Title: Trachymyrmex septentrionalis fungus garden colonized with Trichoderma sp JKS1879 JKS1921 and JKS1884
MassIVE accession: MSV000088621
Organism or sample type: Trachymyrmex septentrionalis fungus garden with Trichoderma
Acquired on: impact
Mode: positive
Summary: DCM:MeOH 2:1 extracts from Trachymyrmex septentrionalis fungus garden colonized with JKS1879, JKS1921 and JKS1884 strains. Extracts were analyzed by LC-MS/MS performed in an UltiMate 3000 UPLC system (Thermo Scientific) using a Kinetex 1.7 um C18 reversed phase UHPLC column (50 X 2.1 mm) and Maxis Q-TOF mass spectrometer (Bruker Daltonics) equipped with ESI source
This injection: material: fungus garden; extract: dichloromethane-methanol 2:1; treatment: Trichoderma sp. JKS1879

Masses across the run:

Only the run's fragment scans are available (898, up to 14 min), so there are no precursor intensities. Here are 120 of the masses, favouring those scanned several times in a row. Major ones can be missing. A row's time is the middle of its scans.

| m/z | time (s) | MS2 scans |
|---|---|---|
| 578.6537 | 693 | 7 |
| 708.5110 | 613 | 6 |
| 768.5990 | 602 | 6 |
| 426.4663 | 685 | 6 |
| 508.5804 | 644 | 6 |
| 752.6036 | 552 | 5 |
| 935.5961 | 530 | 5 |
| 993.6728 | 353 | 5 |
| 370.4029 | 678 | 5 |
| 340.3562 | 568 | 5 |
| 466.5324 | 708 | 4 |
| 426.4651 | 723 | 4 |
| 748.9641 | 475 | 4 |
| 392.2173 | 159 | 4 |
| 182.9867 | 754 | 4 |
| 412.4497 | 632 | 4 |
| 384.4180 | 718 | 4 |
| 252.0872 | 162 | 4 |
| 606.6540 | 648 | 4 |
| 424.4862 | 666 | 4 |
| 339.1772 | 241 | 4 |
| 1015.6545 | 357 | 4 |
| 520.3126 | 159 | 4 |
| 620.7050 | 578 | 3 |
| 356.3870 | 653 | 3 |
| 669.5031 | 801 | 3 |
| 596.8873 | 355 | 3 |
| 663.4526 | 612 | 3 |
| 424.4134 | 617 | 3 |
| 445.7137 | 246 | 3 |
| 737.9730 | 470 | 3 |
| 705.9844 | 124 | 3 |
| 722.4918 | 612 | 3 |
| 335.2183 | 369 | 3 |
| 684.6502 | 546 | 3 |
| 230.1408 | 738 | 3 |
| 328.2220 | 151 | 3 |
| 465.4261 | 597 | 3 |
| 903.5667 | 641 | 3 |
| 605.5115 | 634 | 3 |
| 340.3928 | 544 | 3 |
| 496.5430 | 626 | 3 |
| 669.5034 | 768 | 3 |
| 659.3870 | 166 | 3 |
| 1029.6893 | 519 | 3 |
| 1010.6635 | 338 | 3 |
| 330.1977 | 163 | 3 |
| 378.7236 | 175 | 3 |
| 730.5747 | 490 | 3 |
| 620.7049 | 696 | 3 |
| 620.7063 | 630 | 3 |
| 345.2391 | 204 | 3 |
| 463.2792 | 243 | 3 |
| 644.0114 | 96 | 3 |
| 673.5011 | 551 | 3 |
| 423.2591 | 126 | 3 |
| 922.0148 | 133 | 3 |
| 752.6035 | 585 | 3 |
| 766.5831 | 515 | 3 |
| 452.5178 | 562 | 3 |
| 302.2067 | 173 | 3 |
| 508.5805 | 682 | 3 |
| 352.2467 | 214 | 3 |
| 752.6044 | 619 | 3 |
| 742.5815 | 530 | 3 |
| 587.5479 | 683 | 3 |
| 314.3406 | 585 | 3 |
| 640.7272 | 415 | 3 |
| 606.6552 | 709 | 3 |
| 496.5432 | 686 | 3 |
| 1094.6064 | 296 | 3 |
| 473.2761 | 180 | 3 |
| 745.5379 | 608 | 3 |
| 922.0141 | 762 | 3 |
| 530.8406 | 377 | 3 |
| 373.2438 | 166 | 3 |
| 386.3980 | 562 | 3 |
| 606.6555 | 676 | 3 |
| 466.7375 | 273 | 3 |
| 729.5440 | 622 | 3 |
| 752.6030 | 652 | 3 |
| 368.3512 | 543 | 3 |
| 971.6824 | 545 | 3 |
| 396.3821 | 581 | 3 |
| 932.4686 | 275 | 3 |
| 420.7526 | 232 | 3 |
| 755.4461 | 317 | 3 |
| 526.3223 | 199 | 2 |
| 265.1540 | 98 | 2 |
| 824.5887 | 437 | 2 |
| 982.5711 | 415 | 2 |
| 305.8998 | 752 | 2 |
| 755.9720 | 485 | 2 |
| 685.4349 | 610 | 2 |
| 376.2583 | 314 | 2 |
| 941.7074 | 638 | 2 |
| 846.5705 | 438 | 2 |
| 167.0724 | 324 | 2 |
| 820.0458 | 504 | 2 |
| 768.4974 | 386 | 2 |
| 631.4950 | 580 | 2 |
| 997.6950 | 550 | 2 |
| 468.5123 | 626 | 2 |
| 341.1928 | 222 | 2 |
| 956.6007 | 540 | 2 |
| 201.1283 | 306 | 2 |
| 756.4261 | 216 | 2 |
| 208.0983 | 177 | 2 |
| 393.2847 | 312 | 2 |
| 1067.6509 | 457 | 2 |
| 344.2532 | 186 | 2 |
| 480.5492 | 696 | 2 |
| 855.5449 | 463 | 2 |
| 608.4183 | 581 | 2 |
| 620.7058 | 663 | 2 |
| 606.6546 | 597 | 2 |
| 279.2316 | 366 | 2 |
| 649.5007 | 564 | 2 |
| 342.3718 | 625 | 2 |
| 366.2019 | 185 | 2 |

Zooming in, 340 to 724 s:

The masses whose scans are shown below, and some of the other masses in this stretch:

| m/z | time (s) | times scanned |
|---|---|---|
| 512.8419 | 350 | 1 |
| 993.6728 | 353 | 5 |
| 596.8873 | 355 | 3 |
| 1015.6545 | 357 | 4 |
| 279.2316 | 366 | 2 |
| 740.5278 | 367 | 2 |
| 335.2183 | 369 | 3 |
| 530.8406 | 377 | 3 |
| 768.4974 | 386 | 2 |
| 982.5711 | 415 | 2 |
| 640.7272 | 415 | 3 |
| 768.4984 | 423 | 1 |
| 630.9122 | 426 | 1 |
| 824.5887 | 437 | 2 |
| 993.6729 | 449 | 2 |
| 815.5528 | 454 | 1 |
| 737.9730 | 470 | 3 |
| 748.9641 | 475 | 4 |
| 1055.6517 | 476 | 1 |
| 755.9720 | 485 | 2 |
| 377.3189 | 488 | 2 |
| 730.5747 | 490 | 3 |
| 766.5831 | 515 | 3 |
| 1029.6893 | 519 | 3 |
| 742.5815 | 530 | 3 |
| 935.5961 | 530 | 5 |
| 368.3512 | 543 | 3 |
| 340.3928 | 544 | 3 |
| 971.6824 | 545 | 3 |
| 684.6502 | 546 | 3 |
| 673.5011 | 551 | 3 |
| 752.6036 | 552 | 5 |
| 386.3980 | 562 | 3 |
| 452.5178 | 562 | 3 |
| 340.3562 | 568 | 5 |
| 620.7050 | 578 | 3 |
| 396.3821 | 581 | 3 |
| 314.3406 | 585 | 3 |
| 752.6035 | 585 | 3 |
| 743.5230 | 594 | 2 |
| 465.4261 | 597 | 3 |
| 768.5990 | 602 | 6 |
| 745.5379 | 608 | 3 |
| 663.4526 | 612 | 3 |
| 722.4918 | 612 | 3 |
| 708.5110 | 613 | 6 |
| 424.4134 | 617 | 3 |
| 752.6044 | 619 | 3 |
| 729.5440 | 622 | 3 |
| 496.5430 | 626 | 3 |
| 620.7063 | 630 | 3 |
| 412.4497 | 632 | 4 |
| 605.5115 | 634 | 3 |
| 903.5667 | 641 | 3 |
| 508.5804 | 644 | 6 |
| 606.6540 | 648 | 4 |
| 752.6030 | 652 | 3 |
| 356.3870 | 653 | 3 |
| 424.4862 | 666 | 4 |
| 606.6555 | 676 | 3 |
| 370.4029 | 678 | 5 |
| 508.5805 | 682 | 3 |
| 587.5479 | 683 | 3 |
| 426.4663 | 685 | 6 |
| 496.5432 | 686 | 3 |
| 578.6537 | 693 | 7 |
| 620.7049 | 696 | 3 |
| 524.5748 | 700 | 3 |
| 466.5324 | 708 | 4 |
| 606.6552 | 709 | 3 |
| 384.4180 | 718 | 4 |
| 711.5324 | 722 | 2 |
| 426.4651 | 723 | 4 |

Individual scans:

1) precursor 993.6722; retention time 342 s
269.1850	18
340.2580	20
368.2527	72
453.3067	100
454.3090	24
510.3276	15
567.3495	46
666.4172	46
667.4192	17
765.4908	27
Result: Likely formula C49H88N10O11 ([M+H]+, ion C49H89N10O11+).

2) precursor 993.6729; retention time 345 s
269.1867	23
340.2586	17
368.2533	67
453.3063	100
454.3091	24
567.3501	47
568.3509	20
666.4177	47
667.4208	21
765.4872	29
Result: Likely formula C49H88N10O11 ([M+H]+, ion C49H89N10O11+).

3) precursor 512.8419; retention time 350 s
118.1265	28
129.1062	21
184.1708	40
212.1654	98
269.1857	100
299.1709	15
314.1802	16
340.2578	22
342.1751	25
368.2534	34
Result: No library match. No formula scored well.

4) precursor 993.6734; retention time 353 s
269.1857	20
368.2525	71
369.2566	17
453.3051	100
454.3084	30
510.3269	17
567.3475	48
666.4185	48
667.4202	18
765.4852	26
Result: Likely formula C49H88N10O11 ([M+H]+, ion C49H89N10O11+).

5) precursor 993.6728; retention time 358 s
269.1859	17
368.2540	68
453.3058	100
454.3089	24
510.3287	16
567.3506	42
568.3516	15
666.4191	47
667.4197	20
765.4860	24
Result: Likely formula C49H88N10O11 ([M+H]+, ion C49H89N10O11+).

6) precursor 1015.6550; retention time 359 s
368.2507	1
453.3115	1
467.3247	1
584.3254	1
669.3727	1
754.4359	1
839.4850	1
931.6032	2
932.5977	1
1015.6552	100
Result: This mass peaks at the same time as that of scan 1, and the two masses fit one molecule, C49H88N10O11, as [M+H]+ there and [M+Na]+ here. So this ion is probably C49H88N10NaO11+.
Fragment ions: 1015.6552 C49H88N10NaO11+ (precursor); 839.4850 C43H68N4NaO11+

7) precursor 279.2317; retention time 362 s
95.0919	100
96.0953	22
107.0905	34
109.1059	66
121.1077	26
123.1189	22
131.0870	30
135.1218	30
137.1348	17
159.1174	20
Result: The ion is C18H31O2+. A better scan would help confirm this. Much of the strong signal is not assigned to this ion.

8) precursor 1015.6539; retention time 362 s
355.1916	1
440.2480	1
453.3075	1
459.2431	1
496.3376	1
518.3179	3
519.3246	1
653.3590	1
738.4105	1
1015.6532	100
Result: This mass peaks at the same time as that of scan 1, and together they fit one molecule, C49H88N10O11, as [M+H]+ there and [M+Na]+ here. So this ion is probably C49H88N10NaO11+.

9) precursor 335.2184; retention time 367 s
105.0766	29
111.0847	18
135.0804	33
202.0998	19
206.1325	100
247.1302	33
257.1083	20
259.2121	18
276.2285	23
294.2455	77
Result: Ion formula probably C18H32NaO4+. A better scan would help confirm this. Much of the strong signal is not assigned to this ion.

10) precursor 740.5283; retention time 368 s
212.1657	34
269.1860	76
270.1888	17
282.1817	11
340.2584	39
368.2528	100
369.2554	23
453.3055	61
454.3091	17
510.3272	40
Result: Tentatively Hypocrin NPDG A, CCCCCCCC(=O)NC(C)(C)C(=O)NCC(=O)NC(C(=O)NC(C)(C)C(=O)NCC(=O)NC(C(=O)NC(CO)CC(C)C)C(C)CC)C(C)C or a related isomer (C37H69N7O8, [M+H]+). Likely class: Polypeptides.
Fragment ions: 510.3272 C20H44N7O8+; 453.3055 C18H41N6O7+; 368.2528 C14H34N5O6+; 340.2584 C13H34N5O5+; 282.1817 C14H24N3O3+; 212.1657 C12H22NO2+
Ranked candidates for C37H69N7O8 [M+H]+: Hypocrin NPDG A, CCCCCCCC(=O)NC(C)(C)C(=O)NCC(=O)NC(C(=O)NC(C)(C)C(=O)NCC(=O)NC(C(=O)NC(CO)CC(C)C)C(C)CC)C(C)C (33%); none of these (67%)

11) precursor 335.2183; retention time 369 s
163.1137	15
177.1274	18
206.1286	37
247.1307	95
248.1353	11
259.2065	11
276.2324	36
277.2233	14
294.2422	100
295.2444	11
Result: The ion is C18H32NaO4+.

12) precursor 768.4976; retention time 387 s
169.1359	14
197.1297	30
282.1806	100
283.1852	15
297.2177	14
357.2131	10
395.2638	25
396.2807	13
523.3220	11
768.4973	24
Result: Ion formula probably C36H66N9O9+.
Fragment ions: 768.4973 C36H66N9O9+ (precursor); 523.3220 C20H43N8O8+; 197.1297 C10H17N2O2+

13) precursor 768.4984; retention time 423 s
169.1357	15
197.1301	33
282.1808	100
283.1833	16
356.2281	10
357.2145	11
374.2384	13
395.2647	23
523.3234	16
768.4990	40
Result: Ion formula probably C36H66N9O9+.
Fragment ions: 768.4990 C36H66N9O9+ (precursor); 197.1301 C10H17N2O2+; 169.1357 C9H17N2O+

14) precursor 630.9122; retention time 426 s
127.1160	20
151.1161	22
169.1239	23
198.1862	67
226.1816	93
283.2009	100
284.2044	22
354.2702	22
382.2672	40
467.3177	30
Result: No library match. No formula scored well. By mass alone: 169.1239 C10H17O2+.

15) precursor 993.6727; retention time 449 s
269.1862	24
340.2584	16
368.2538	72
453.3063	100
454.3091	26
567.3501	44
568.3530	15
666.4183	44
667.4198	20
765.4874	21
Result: Likely formula C49H88N10O11 ([M+H]+, ion C49H89N10O11+).

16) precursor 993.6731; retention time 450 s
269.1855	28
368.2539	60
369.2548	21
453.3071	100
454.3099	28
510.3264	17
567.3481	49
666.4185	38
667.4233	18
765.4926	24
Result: Likely formula C49H88N10O11 ([M+H]+, ion C49H89N10O11+).

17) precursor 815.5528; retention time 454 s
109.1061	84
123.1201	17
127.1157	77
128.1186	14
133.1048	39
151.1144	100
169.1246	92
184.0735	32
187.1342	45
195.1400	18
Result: Ion formula probably C43H80N2O10P+. Much of the strong signal is not assigned to this ion.

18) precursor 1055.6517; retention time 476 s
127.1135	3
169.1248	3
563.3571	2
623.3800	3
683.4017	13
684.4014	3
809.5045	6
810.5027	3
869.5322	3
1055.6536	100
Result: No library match. No formula scored well. By mass alone: 127.1135 C8H15O+.

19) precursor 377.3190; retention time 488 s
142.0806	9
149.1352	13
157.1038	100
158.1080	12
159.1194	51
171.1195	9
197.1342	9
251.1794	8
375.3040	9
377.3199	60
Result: Ion formula probably C28H41+. This ion alone may not settle the call. Much of the strong signal is not assigned to this ion.

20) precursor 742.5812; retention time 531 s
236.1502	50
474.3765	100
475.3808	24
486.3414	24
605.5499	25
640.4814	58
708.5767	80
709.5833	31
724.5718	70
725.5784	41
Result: Ion formula probably C42H80NO9+.
Fragment ions: 725.5784 C42H79NO8+•; 724.5718 C42H78NO8+ (H2O lost); 640.4814 C36H66NO8+; 605.5499 C39H73O4+; 486.3414 C26H48NO7+; 236.1502 C10H22NO5+

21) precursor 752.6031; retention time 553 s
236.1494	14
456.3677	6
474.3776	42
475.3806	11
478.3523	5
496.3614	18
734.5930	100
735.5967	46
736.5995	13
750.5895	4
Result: Ion formula probably C44H82NO8+. A better scan would help confirm this.

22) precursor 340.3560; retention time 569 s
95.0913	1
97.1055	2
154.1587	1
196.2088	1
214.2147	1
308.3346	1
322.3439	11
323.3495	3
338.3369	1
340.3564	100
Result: Ion formula probably C22H46NO+. A better scan would help confirm this.

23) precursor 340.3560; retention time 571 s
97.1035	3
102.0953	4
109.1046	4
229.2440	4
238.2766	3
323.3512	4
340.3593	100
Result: Ion formula probably C22H46NO+. A better scan would help confirm this.

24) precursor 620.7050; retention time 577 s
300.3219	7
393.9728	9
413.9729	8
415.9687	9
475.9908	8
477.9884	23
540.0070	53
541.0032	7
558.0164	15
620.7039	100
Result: Likely inorganic or metal-containing ion. A better scan would help confirm this.

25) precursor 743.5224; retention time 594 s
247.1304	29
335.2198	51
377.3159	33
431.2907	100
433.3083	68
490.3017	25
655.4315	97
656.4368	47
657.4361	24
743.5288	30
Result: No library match. No formula scored well.

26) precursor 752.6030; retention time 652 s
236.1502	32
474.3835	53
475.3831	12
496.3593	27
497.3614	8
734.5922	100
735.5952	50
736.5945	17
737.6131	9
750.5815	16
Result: Ion formula probably C44H82NO8+. The call may need more than this one scan.
Fragment ions: 734.5922 C44H80NO7+ (H2O lost); 475.3831 C30H51O4+; 474.3835 C26H52NO6+; 236.1502 C10H22NO5+

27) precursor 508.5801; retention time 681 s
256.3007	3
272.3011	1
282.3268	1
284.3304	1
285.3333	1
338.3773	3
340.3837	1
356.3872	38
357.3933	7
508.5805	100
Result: Ion formula probably C35H74N+. The call may need more than this one scan.

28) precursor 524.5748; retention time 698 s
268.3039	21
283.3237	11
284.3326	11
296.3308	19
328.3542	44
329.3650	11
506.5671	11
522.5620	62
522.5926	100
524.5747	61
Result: Ion formula probably C35H74NO+.

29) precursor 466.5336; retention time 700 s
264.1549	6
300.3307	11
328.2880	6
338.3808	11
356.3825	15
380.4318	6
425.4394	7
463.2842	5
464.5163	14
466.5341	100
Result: Ion formula probably C32H68N+.

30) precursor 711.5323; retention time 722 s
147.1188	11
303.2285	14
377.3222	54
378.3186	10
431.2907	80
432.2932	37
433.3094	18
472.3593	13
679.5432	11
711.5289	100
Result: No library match. No formula scored well. By mass alone: 147.1188 C11H15+.

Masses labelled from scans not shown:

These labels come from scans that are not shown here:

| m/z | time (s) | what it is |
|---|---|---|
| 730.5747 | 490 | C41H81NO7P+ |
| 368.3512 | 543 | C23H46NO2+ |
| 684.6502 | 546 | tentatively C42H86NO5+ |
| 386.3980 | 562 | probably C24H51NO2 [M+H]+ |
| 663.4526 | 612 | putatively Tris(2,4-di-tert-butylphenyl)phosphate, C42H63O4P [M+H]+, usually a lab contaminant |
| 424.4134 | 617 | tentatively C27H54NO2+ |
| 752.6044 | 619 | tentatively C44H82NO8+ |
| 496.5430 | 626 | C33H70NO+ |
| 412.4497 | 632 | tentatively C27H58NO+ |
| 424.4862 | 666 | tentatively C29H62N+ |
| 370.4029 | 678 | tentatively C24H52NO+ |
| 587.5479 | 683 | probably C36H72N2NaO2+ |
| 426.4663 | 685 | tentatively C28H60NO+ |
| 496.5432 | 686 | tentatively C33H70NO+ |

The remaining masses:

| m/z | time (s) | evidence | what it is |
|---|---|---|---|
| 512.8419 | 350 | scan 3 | unassigned |
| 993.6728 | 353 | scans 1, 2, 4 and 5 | probably C49H88N10O11 [M+H]+ |
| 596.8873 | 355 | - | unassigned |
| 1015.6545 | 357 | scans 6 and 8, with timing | probably [M+Na]+ of the molecule that gives 993.6728 (C49H88N10O11) |
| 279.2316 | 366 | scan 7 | probably C18H31O2+ (the spectrum may be mixed) |
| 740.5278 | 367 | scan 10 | tentatively Hypocrin NPDG A or an isomer, C37H69N7O8 [M+H]+ |
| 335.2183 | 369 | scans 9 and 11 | tentatively C18H32NaO4+ (the spectrum may be mixed) |
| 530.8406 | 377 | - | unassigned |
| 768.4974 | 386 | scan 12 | tentatively C36H66N9O9+ |
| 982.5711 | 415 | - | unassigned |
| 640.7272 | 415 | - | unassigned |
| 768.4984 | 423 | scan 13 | tentatively C36H66N9O9+ |
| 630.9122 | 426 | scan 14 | unassigned |
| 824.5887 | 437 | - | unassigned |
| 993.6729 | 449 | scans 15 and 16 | probably C49H88N10O11 [M+H]+ |
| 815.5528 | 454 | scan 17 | tentatively C43H80N2O10P+ (the spectrum may be mixed) |
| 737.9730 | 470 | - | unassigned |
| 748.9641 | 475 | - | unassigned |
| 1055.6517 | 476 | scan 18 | unassigned |
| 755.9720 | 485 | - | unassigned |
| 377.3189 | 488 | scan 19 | tentatively C28H41+ (the spectrum may be mixed) |
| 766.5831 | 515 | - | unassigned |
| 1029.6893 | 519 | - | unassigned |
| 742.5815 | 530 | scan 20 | tentatively C42H80NO9+ |
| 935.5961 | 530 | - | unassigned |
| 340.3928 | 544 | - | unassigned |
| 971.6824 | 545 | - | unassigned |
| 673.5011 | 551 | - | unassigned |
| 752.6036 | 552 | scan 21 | tentatively C44H82NO8+ |
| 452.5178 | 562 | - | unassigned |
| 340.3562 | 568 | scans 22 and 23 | tentatively C22H46NO+ |
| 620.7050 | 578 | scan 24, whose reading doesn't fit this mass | unassigned |
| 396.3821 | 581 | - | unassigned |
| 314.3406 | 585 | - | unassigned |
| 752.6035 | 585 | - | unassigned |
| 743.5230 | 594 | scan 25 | unassigned |
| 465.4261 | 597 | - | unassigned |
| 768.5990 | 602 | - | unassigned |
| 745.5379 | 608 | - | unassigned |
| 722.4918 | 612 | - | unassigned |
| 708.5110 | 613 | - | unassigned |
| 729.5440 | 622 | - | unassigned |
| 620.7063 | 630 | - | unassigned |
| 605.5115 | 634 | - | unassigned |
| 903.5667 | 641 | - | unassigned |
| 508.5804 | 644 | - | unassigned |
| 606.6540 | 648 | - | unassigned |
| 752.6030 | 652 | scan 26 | tentatively C44H82NO8+ |
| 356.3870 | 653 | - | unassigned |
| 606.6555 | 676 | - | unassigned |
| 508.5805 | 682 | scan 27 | tentatively C35H74N+ |
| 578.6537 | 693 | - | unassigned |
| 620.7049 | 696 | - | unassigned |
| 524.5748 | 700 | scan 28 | tentatively C35H74NO+ |
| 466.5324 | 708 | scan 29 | tentatively C32H68N+ |
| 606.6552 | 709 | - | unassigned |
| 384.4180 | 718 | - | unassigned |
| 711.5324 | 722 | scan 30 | unassigned |
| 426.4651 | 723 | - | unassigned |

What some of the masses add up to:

- At 353 s, 2 masses probably come from one molecule, C49H88N10O11: 993.6728 [M+H]+ and 1015.6545 [M+Na]+.